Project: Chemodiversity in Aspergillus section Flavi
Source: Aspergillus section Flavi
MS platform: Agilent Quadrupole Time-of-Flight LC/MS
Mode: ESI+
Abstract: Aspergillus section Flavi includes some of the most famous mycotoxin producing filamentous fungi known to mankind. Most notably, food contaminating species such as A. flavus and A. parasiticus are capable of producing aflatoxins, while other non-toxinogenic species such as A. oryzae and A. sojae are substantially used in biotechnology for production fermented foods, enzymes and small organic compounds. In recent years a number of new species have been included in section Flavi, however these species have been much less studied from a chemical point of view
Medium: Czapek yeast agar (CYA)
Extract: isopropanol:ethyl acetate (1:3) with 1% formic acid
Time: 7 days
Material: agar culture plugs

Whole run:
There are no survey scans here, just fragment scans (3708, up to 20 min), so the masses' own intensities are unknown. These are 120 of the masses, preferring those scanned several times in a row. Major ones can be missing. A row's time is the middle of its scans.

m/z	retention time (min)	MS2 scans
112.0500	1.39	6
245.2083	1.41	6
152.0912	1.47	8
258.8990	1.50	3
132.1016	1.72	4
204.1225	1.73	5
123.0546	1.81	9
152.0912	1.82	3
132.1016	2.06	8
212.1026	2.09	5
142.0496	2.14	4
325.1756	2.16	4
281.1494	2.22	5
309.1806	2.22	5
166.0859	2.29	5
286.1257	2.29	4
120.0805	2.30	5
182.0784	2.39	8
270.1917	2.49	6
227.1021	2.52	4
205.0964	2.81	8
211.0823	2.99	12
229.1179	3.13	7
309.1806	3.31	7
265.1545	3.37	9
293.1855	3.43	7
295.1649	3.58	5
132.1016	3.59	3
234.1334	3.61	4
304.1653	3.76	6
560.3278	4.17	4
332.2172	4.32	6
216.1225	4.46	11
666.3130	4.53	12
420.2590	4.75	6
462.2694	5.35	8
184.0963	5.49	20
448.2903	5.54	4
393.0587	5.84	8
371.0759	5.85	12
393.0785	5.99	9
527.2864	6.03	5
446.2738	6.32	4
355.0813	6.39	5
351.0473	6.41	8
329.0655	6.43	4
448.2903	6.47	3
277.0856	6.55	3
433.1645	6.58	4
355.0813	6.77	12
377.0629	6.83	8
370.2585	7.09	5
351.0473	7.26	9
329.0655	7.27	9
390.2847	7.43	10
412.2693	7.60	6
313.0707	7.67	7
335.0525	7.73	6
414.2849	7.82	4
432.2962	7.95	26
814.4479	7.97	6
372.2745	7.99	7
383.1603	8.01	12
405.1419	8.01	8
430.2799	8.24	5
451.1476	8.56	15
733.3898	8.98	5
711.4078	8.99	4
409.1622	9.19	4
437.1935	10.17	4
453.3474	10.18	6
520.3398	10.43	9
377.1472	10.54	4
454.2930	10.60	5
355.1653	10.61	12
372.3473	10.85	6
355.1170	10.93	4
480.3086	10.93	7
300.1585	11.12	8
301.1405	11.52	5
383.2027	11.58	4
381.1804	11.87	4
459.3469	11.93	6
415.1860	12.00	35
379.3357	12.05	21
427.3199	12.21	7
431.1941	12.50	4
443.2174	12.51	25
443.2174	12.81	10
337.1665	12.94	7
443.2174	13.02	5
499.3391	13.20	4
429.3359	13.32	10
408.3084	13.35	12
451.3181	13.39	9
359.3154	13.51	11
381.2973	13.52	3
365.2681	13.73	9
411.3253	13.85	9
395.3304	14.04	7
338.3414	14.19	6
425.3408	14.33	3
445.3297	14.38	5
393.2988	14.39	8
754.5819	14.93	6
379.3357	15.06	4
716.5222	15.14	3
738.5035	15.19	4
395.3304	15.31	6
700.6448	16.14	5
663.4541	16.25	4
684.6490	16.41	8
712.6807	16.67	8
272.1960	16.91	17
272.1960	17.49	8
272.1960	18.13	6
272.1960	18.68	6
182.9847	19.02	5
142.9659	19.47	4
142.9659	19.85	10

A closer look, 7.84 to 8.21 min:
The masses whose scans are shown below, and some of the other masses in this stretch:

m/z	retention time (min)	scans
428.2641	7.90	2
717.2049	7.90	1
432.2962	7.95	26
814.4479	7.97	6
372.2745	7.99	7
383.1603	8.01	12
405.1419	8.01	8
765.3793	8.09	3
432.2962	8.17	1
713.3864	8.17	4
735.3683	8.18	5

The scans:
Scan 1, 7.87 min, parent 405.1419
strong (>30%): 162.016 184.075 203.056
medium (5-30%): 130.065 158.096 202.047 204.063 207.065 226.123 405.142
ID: Candidate ion formulas, none certain: C21H22N2NaO5+, score 0.61. If right, neutral C21H22N2O5, [M+Na]+. Under C21H22N2NaO5+: peaks explained: 226.123 C15H16NO+, 207.065 C11H11O4+, 204.063 C9H11NNaO3+, 202.047 C9H9NNaO3+, 184.075 C12H10NO+, 162.016 C6H5NNaO3+, 158.096 C11H12N+, 130.065 C9H8N+.

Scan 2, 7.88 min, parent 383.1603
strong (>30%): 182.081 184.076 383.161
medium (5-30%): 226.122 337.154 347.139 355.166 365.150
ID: Formula only (level 4): C21H22N2O5, [M+H]+.
Peak assignments: 182.081: C9H12NO3+; 184.076: C12H10NO+; 226.122: C15H16NO+; 337.154: C20H21N2O3+ loss of CH2O2; 347.139: C21H19N2O3+ loss of 2 H2O; 355.166: C20H23N2O4+ loss of CO; 365.150: C21H21N2O4+ loss of H2O; 383.161: precursor

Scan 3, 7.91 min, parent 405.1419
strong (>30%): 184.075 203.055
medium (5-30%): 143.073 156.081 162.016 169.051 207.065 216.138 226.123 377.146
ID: Appears at about the same time as scan 2, and together they fit one molecule, C21H22N2O5, as [M+H]+ there and [M+Na]+ here. Without that clue: Precursor loses CO to 377.146. Small ions: 156.081 C11H10N+. Candidate ion formulas, none certain: C21H22N2NaO5+, score 0.44; C18H21N4O7+, score 0.15.

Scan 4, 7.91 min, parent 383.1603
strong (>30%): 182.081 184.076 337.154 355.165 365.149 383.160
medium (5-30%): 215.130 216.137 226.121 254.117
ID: The ion is best explained as C21H23N2O5+.
Peak assignments: 182.081: C9H12NO3+; 184.076: C12H10NO+; 215.130: C14H17NO+•; 216.137: C14H18NO+; 226.121: C15H16NO+; 254.117: C16H16NO2+; 337.154: C20H21N2O3+ loss of CH2O2; 355.165: C20H23N2O4+ loss of CO; 365.149: C21H21N2O4+ loss of H2O; 383.160: precursor

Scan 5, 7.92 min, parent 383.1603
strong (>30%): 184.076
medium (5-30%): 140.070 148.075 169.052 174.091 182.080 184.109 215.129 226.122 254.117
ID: Candidate ion formulas, none certain: C21H23N2O5+, score 0.85. If right, neutral C21H22N2O5, [M+H]+. Under C21H23N2O5+: fragment formulas: 254.117 C16H16NO2+, 226.122 C15H16NO+, 184.076 C12H10NO+, 182.080 C9H12NO3+, 174.091 C11H12NO+, 148.075 C9H10NO+, 140.070 C7H10NO2+.

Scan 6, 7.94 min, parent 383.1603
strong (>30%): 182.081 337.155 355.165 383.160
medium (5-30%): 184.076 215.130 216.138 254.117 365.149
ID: The ion is C21H23N2O5+.
Peak assignments: 182.081: C9H12NO3+; 184.076: C12H10NO+; 215.130: C14H17NO+•; 216.138: C14H18NO+; 254.117: C16H16NO2+; 337.155: C20H21N2O3+ loss of CH2O2; 355.165: C20H23N2O4+ loss of CO; 365.149: C21H21N2O4+ loss of H2O; 383.160: precursor

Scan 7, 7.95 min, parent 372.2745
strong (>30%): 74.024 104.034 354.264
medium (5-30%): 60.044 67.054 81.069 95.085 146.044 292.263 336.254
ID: The ion is C20H38NO5+.
Peak assignments: 60.044: C2H6NO+; 67.054: C5H7+; 74.024: C2H4NO2+; 81.069: C6H9+; 95.085: C7H11+; 104.034: C3H6NO3+; 146.044: C5H8NO4+; 292.263: C19H34NO+ loss of CH4O4; 336.254: C20H34NO3+ loss of 2 H2O; 354.264: C20H36NO4+ loss of H2O

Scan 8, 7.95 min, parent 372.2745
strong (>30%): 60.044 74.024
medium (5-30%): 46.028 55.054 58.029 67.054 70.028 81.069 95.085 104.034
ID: The ion is C20H38NO5+.
Peak assignments: 46.028: CH4NO+; 55.054: C4H7+; 58.029: C2H4NO+; 60.044: C2H6NO+; 67.054: C5H7+; 70.028: C3H4NO+; 74.024: C2H4NO2+; 81.069: C6H9+; 95.085: C7H11+; 104.034: C3H6NO3+

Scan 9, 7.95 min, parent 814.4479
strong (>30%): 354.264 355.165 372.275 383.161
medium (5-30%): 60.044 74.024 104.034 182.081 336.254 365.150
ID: Small ions: 104.034 C3H6NO3+, 74.024 C2H4NO2+, 60.044 C2H6NO+.

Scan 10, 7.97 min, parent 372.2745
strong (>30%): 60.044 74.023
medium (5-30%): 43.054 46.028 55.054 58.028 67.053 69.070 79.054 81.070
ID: Tentatively sphingofungin B2, CCCCCCCC=CCCCCC=CC(O)C(O)C(O)C(N)C(=O)O or a related isomer (C20H37NO5, [M+H]+).
Peak assignments: 43.054: C3H7+; 46.028: CH4NO+; 55.054: C4H7+; 58.028: C2H4NO+; 60.044: C2H6NO+; 67.053: C5H7+; 69.070: C5H9+; 74.023: C2H4NO2+; 79.054: C6H7+; 81.070: C6H9+
Ranked candidates: 0.23 sphingofungin B2, CCCCCCCC=CCCCCC=CC(O)C(O)C(O)C(N)C(=O)O as [M+H]+; 0.08 sphingofungin B, CCCCCCC(O)CCCCCCC=CC(O)C(O)C(O)C(N)C(=O)O as [M+H-H2O]+; 0.69 something else

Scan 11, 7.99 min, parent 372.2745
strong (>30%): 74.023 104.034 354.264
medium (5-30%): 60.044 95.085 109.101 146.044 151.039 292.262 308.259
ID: The ion is C20H38NO5+.
Peak assignments: 60.044: C2H6NO+; 74.023: C2H4NO2+; 95.085: C7H11+; 104.034: C3H6NO3+; 109.101: C8H13+; 146.044: C5H8NO4+; 151.039: C8H7O3+; 292.262: C19H34NO+ loss of CH4O4; 308.259: C19H34NO2+ loss of CH2O2 + H2O; 354.264: C20H36NO4+ loss of H2O

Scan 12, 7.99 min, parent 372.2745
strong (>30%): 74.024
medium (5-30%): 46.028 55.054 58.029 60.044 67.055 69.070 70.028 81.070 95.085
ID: The ion is C20H38NO5+.
Peak assignments: 46.028: CH4NO+; 55.054: C4H7+; 58.029: C2H4NO+; 60.044: C2H6NO+; 67.055: C5H7+; 69.070: C5H9+; 70.028: C3H4NO+; 74.024: C2H4NO2+; 81.070: C6H9+; 95.085: C7H11+

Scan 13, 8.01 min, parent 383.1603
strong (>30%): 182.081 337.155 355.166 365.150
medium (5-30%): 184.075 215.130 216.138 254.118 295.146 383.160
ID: The ion is C21H23N2O5+.
Peak assignments: 182.081: C9H12NO3+; 184.075: C12H10NO+; 215.130: C14H17NO+•; 216.138: C14H18NO+; 254.118: C16H16NO2+; 337.155: C20H21N2O3+ loss of CH2O2; 355.166: C20H23N2O4+ loss of CO; 365.150: C21H21N2O4+ loss of H2O; 383.160: precursor

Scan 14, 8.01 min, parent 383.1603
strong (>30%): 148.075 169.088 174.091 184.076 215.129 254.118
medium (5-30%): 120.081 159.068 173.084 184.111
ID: Precursor loses C5H7NO3 to 254.118. Small ions: 120.081 C8H10N+. Often a marker: 120.081 (phenylalanine immonium); isomers are possible.

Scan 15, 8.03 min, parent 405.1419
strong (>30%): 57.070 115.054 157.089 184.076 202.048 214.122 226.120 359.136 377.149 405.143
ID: Comes out with scan 2, and together they fit one molecule, C21H22N2O5, as [M+H]+ there and [M+Na]+ here. Going by this scan only: Precursor loses CH2O2 to 359.136. Small ions: 115.054 C9H7+, 57.070 C4H9+.

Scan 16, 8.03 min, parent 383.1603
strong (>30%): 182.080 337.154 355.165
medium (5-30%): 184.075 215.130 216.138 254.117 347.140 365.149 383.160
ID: The ion is C21H23N2O5+.
Peak assignments: 182.080: C9H12NO3+; 184.075: C12H10NO+; 215.130: C14H17NO+•; 216.138: C14H18NO+; 254.117: C16H16NO2+; 337.154: C20H21N2O3+ loss of CH2O2; 347.140: C21H19N2O3+ loss of 2 H2O; 355.165: C20H23N2O4+ loss of CO; 365.149: C21H21N2O4+ loss of H2O; 383.160: precursor

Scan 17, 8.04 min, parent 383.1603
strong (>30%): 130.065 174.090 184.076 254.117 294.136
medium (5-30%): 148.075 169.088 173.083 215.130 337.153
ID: Precursor loses CH2O2 to 337.153, C5H7NO3 to 254.117. Candidate ion formulas, none certain: C21H23N2O5+, score 0.88. If right, neutral C21H22N2O5, [M+H]+. Under C21H23N2O5+: assigned ions: 337.153 C20H21N2O3+, 254.117 C16H16NO2+, 184.076 C12H10NO+, 174.090 C11H12NO+, 148.075 C9H10NO+, 130.065 C9H8N+.

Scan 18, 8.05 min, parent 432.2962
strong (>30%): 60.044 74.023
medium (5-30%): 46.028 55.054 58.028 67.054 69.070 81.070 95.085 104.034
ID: The ion is C22H42NO7+.
Peak assignments: 46.028: CH4NO+; 55.054: C4H7+; 58.028: C2H4NO+; 60.044: C2H6NO+; 67.054: C5H7+; 69.070: C5H9+; 74.023: C2H4NO2+; 81.070: C6H9+; 95.085: C7H11+; 104.034: C3H6NO3+

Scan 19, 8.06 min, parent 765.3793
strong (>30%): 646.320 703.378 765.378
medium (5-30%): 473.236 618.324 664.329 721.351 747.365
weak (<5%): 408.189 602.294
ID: Ion formula probably C37H54N6NaO10+.
Peak assignments: 703.378: C36H52N6NaO7+ loss of CH2O3; 747.365: C37H52N6NaO9+ loss of H2O; 765.378: precursor

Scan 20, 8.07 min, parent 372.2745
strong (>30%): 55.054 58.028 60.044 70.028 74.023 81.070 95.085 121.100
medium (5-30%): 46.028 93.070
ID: Tentatively sphingofungin B2, CCCCCCCC=CCCCCC=CC(O)C(O)C(O)C(N)C(=O)O or a related isomer (C20H37NO5, [M+H]+).
Peak assignments: 46.028: CH4NO+; 55.054: C4H7+; 58.028: C2H4NO+; 60.044: C2H6NO+; 70.028: C3H4NO+; 74.023: C2H4NO2+; 81.070: C6H9+; 93.070: C7H9+; 95.085: C7H11+; 121.100: C9H13+
Ranked candidates: 0.22 sphingofungin B2, CCCCCCCC=CCCCCC=CC(O)C(O)C(O)C(N)C(=O)O as [M+H]+; 0.08 sphingofungin B, CCCCCCC(O)CCCCCCC=CC(O)C(O)C(O)C(N)C(=O)O as [M+H-H2O]+; 0.70 something else

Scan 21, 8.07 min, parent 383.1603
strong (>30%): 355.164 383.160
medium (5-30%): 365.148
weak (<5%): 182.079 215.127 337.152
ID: Likely formula C21H22N2O5 ([M+H]+, ion C21H23N2O5+). This scan alone may not settle the call.
Peak assignments: 337.152: C20H21N2O3+ loss of CH2O2; 355.164: C20H23N2O4+ loss of CO; 365.148: C21H21N2O4+ loss of H2O; 383.160: precursor
Ranked candidates for C21H22N2O5 [M+H]+: 0.29 3-hydroxysperadine A, CC(O)=C1C(=O)C2C3C(Cc4cccc5c4C3(O)C(=O)N5C)C(C)(C)N2C1=O; 0.71 something else

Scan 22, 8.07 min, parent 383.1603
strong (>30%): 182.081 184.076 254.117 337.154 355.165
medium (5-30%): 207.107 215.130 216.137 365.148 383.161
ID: Formula only (level 4): ion C21H23N2O5+; adduct uncertain.
Peak assignments: 182.081: C9H12NO3+; 184.076: C12H10NO+; 215.130: C14H17NO+•; 216.137: C14H18NO+; 254.117: C16H16NO2+; 337.154: C20H21N2O3+ loss of CH2O2; 355.165: C20H23N2O4+ loss of CO; 365.148: C21H21N2O4+ loss of H2O; 383.161: precursor

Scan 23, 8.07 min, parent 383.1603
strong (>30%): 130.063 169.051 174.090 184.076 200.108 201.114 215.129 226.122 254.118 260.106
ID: Precursor loses C5H7NO3 to 254.118. Candidate ion formulas, none certain: C16H28N2NaO5S+, score 0.12.

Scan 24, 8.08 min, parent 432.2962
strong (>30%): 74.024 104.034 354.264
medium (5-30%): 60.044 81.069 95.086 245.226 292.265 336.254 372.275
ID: Likely formula C22H41NO7 ([M+H]+, ion C22H42NO7+).
Peak assignments: 60.044: C2H6NO+; 74.024: C2H4NO2+; 81.069: C6H9+; 95.086: C7H11+; 104.034: C3H6NO3+; 336.254: C20H34NO3+; 354.264: C20H36NO4+ loss of C2H6O3; 372.275: C20H38NO5+ loss of C2H4O2
Ranked candidates for C22H41NO7 [M+H]+: 0.21 Sphingofungin C, CCCCCCC(O)CCCCCCC=CC(OC(C)=O)C(O)C(O)C(N)C(=O)O; 0.04 4-acetyloxy-2-amino-3,5,14-trihydroxyicos-6-enoic acid, CCCCCCC(O)CCCCCCC=CC(O)C(OC(C)=O)C(O)C(N)C(=O)O; 0.75 something else

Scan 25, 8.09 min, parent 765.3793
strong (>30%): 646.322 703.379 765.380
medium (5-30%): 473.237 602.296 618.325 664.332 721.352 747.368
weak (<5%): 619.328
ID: Ion formula probably C37H54N6NaO10+.
Peak assignments: 703.379: C36H52N6NaO7+ loss of CH2O3; 747.368: C37H52N6NaO9+ loss of H2O; 765.380: precursor

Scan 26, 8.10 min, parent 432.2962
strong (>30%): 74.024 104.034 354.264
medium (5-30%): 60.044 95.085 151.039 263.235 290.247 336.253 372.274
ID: Likely formula C22H41NO7 ([M+H]+, ion C22H42NO7+).
Peak assignments: 60.044: C2H6NO+; 74.024: C2H4NO2+; 95.085: C7H11+; 104.034: C3H6NO3+; 151.039: C8H7O3+; 263.235: C18H31O+; 290.247: C19H32NO+; 336.253: C20H34NO3+; 354.264: C20H36NO4+ loss of C2H6O3; 372.274: C20H38NO5+ loss of C2H4O2
Ranked candidates for C22H41NO7 [M+H]+: 0.21 Sphingofungin C, CCCCCCC(O)CCCCCCC=CC(OC(C)=O)C(O)C(O)C(N)C(=O)O; 0.04 4-acetyloxy-2-amino-3,5,14-trihydroxyicos-6-enoic acid, CCCCCCC(O)CCCCCCC=CC(O)C(OC(C)=O)C(O)C(N)C(=O)O; 0.75 something else

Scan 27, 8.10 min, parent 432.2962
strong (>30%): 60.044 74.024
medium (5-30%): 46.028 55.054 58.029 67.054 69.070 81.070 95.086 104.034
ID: Likely formula C22H41NO7 ([M+H]+, ion C22H42NO7+).
Peak assignments: 46.028: CH4NO+; 55.054: C4H7+; 58.029: C2H4NO+; 60.044: C2H6NO+; 67.054: C5H7+; 69.070: C5H9+; 74.024: C2H4NO2+; 81.070: C6H9+; 95.086: C7H11+; 104.034: C3H6NO3+
Ranked candidates for C22H41NO7 [M+H]+: 0.19 Sphingofungin C, CCCCCCC(O)CCCCCCC=CC(OC(C)=O)C(O)C(O)C(N)C(=O)O; 0.06 4-acetyloxy-2-amino-3,5,14-trihydroxyicos-6-enoic acid, CCCCCCC(O)CCCCCCC=CC(O)C(OC(C)=O)C(O)C(N)C(=O)O; 0.75 something else

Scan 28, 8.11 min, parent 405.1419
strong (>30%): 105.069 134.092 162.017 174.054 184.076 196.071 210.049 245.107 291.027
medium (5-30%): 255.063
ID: This mass peaks at the same time as that of scan 2, and the two masses fit one molecule, C21H22N2O5, as [M+H]+ there and [M+Na]+ here. Without that clue: Candidate ion formulas, none certain: C21H22N2NaO5+, score 0.62. If right, neutral C21H22N2O5, [M+Na]+. Under C21H22N2NaO5+: fragment formulas: 291.027 C15H8NaO5+, 255.063 C13H12NaO4+, 245.107 C17H13N2+, 184.076 C12H10NO+, 174.054 C10H8NO2+, 162.017 C6H5NNaO3+, 105.069 C8H9+.

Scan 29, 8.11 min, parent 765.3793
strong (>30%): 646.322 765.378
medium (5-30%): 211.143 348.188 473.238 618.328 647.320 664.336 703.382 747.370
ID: Ion formula probably C37H54N6NaO10+.
Peak assignments: 211.143: C11H19N2O2+; 664.336: C35H46N5O8+; 747.370: C37H52N6NaO9+ loss of H2O; 765.378: precursor

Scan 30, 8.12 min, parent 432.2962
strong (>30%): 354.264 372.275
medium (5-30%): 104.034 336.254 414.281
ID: Likely formula C22H41NO7 ([M+H]+, ion C22H42NO7+). This scan alone may not settle the call.
Peak assignments: 104.034: C3H6NO3+; 336.254: C20H34NO3+; 354.264: C20H36NO4+ loss of C2H6O3; 372.275: C20H38NO5+ loss of C2H4O2
Ranked candidates for C22H41NO7 [M+H]+: 0.17 Sphingofungin C, CCCCCCC(O)CCCCCCC=CC(OC(C)=O)C(O)C(O)C(N)C(=O)O; 0.05 4-acetyloxy-2-amino-3,5,14-trihydroxyicos-6-enoic acid, CCCCCCC(O)CCCCCCC=CC(O)C(OC(C)=O)C(O)C(N)C(=O)O; 0.78 something else

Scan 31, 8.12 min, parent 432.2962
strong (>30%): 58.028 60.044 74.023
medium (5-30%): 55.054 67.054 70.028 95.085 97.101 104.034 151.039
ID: Likely formula C22H41NO7 ([M+H]+, ion C22H42NO7+).
Peak assignments: 55.054: C4H7+; 58.028: C2H4NO+; 60.044: C2H6NO+; 67.054: C5H7+; 70.028: C3H4NO+; 74.023: C2H4NO2+; 95.085: C7H11+; 97.101: C7H13+; 104.034: C3H6NO3+; 151.039: C8H7O3+
Ranked candidates for C22H41NO7 [M+H]+: 0.19 Sphingofungin C, CCCCCCC(O)CCCCCCC=CC(OC(C)=O)C(O)C(O)C(N)C(=O)O; 0.06 4-acetyloxy-2-amino-3,5,14-trihydroxyicos-6-enoic acid, CCCCCCC(O)CCCCCCC=CC(O)C(OC(C)=O)C(O)C(N)C(=O)O; 0.75 something else

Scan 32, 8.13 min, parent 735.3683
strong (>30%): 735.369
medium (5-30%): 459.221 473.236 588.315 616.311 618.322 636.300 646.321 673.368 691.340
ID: Ion formula probably C36H52N6NaO9+.
Peak assignments: 673.368: C35H50N6NaO6+ loss of CH2O3; 735.369: precursor

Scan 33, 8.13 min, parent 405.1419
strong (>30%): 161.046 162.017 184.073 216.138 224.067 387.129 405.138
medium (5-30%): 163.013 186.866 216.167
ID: This mass peaks at the same time as that of scan 2, and the two masses fit one molecule, C21H22N2O5, as [M+H]+ there and [M+Na]+ here. Without that clue: Precursor loses H2O to 387.129. Candidate ion formulas, none certain: C21H22N2NaO5+, score 0.80. If right, neutral C21H22N2O5, [M+Na]+. Under C21H22N2NaO5+: assigned product ions: 387.129 C21H20N2NaO4+, 224.067 C12H11NNaO2+, 216.138 C14H18NO+.

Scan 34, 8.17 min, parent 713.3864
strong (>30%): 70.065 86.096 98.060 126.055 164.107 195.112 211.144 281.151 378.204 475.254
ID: Likely formula C36H52N6O9 ([M+H]+, ion C36H53N6O9+). Class: Peptidomimetics.
Peak assignments: 70.065: C4H8N+; 86.096: C5H12N+; 98.060: C5H8NO+; 126.055: C6H8NO2+; 164.107: C10H14NO+; 195.112: C10H15N2O2+; 211.144: C11H19N2O2+; 378.204: C24H28NO3+; 475.254: C24H35N4O6+

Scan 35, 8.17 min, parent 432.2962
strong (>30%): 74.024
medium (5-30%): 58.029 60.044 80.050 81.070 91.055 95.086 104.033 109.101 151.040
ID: Likely formula C22H41NO7 ([M+H]+, ion C22H42NO7+).
Peak assignments: 58.029: C2H4NO+; 60.044: C2H6NO+; 74.024: C2H4NO2+; 80.050: C5H6N+; 81.070: C6H9+; 91.055: C7H7+; 95.086: C7H11+; 104.033: C3H6NO3+; 109.101: C8H13+; 151.040: C8H7O3+
Ranked candidates for C22H41NO7 [M+H]+: 0.18 Sphingofungin C, CCCCCCC(O)CCCCCCC=CC(OC(C)=O)C(O)C(O)C(N)C(=O)O; 0.06 4-acetyloxy-2-amino-3,5,14-trihydroxyicos-6-enoic acid, CCCCCCC(O)CCCCCCC=CC(O)C(OC(C)=O)C(O)C(N)C(=O)O; 0.76 something else

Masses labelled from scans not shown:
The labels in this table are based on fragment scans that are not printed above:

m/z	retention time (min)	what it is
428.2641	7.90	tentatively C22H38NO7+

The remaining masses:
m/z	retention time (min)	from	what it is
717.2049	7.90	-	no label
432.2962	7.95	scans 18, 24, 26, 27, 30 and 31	probably C22H41NO7 [M+H]+
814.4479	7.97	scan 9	no label
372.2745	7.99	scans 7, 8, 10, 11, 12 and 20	tentatively sphingofungin B2 or an isomer, C20H37NO5 [M+H]+
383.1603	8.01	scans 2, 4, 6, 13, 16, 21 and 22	probably C21H22N2O5 [M+H]+
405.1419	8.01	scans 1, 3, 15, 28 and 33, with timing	probably [M+Na]+ of the molecule that gives 383.1603 (C21H22N2O5)
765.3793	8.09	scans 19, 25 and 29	tentatively C37H54N6NaO10+
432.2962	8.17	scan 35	probably C22H41NO7 [M+H]+
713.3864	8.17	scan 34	probably C36H52N6O9 [M+H]+
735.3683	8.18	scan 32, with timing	probably [M+Na]+ of the molecule that gives 713.3864 (C36H52N6O9)

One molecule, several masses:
- At 8.01 min, 2 masses probably come from one molecule, C21H22N2O5: 383.1603 [M+H]+ and 405.1419 [M+Na]+.
- At 8.17 min, 2 masses probably come from one molecule, C36H52N6O9: 713.3864 [M+H]+ and 735.3683 [M+Na]+.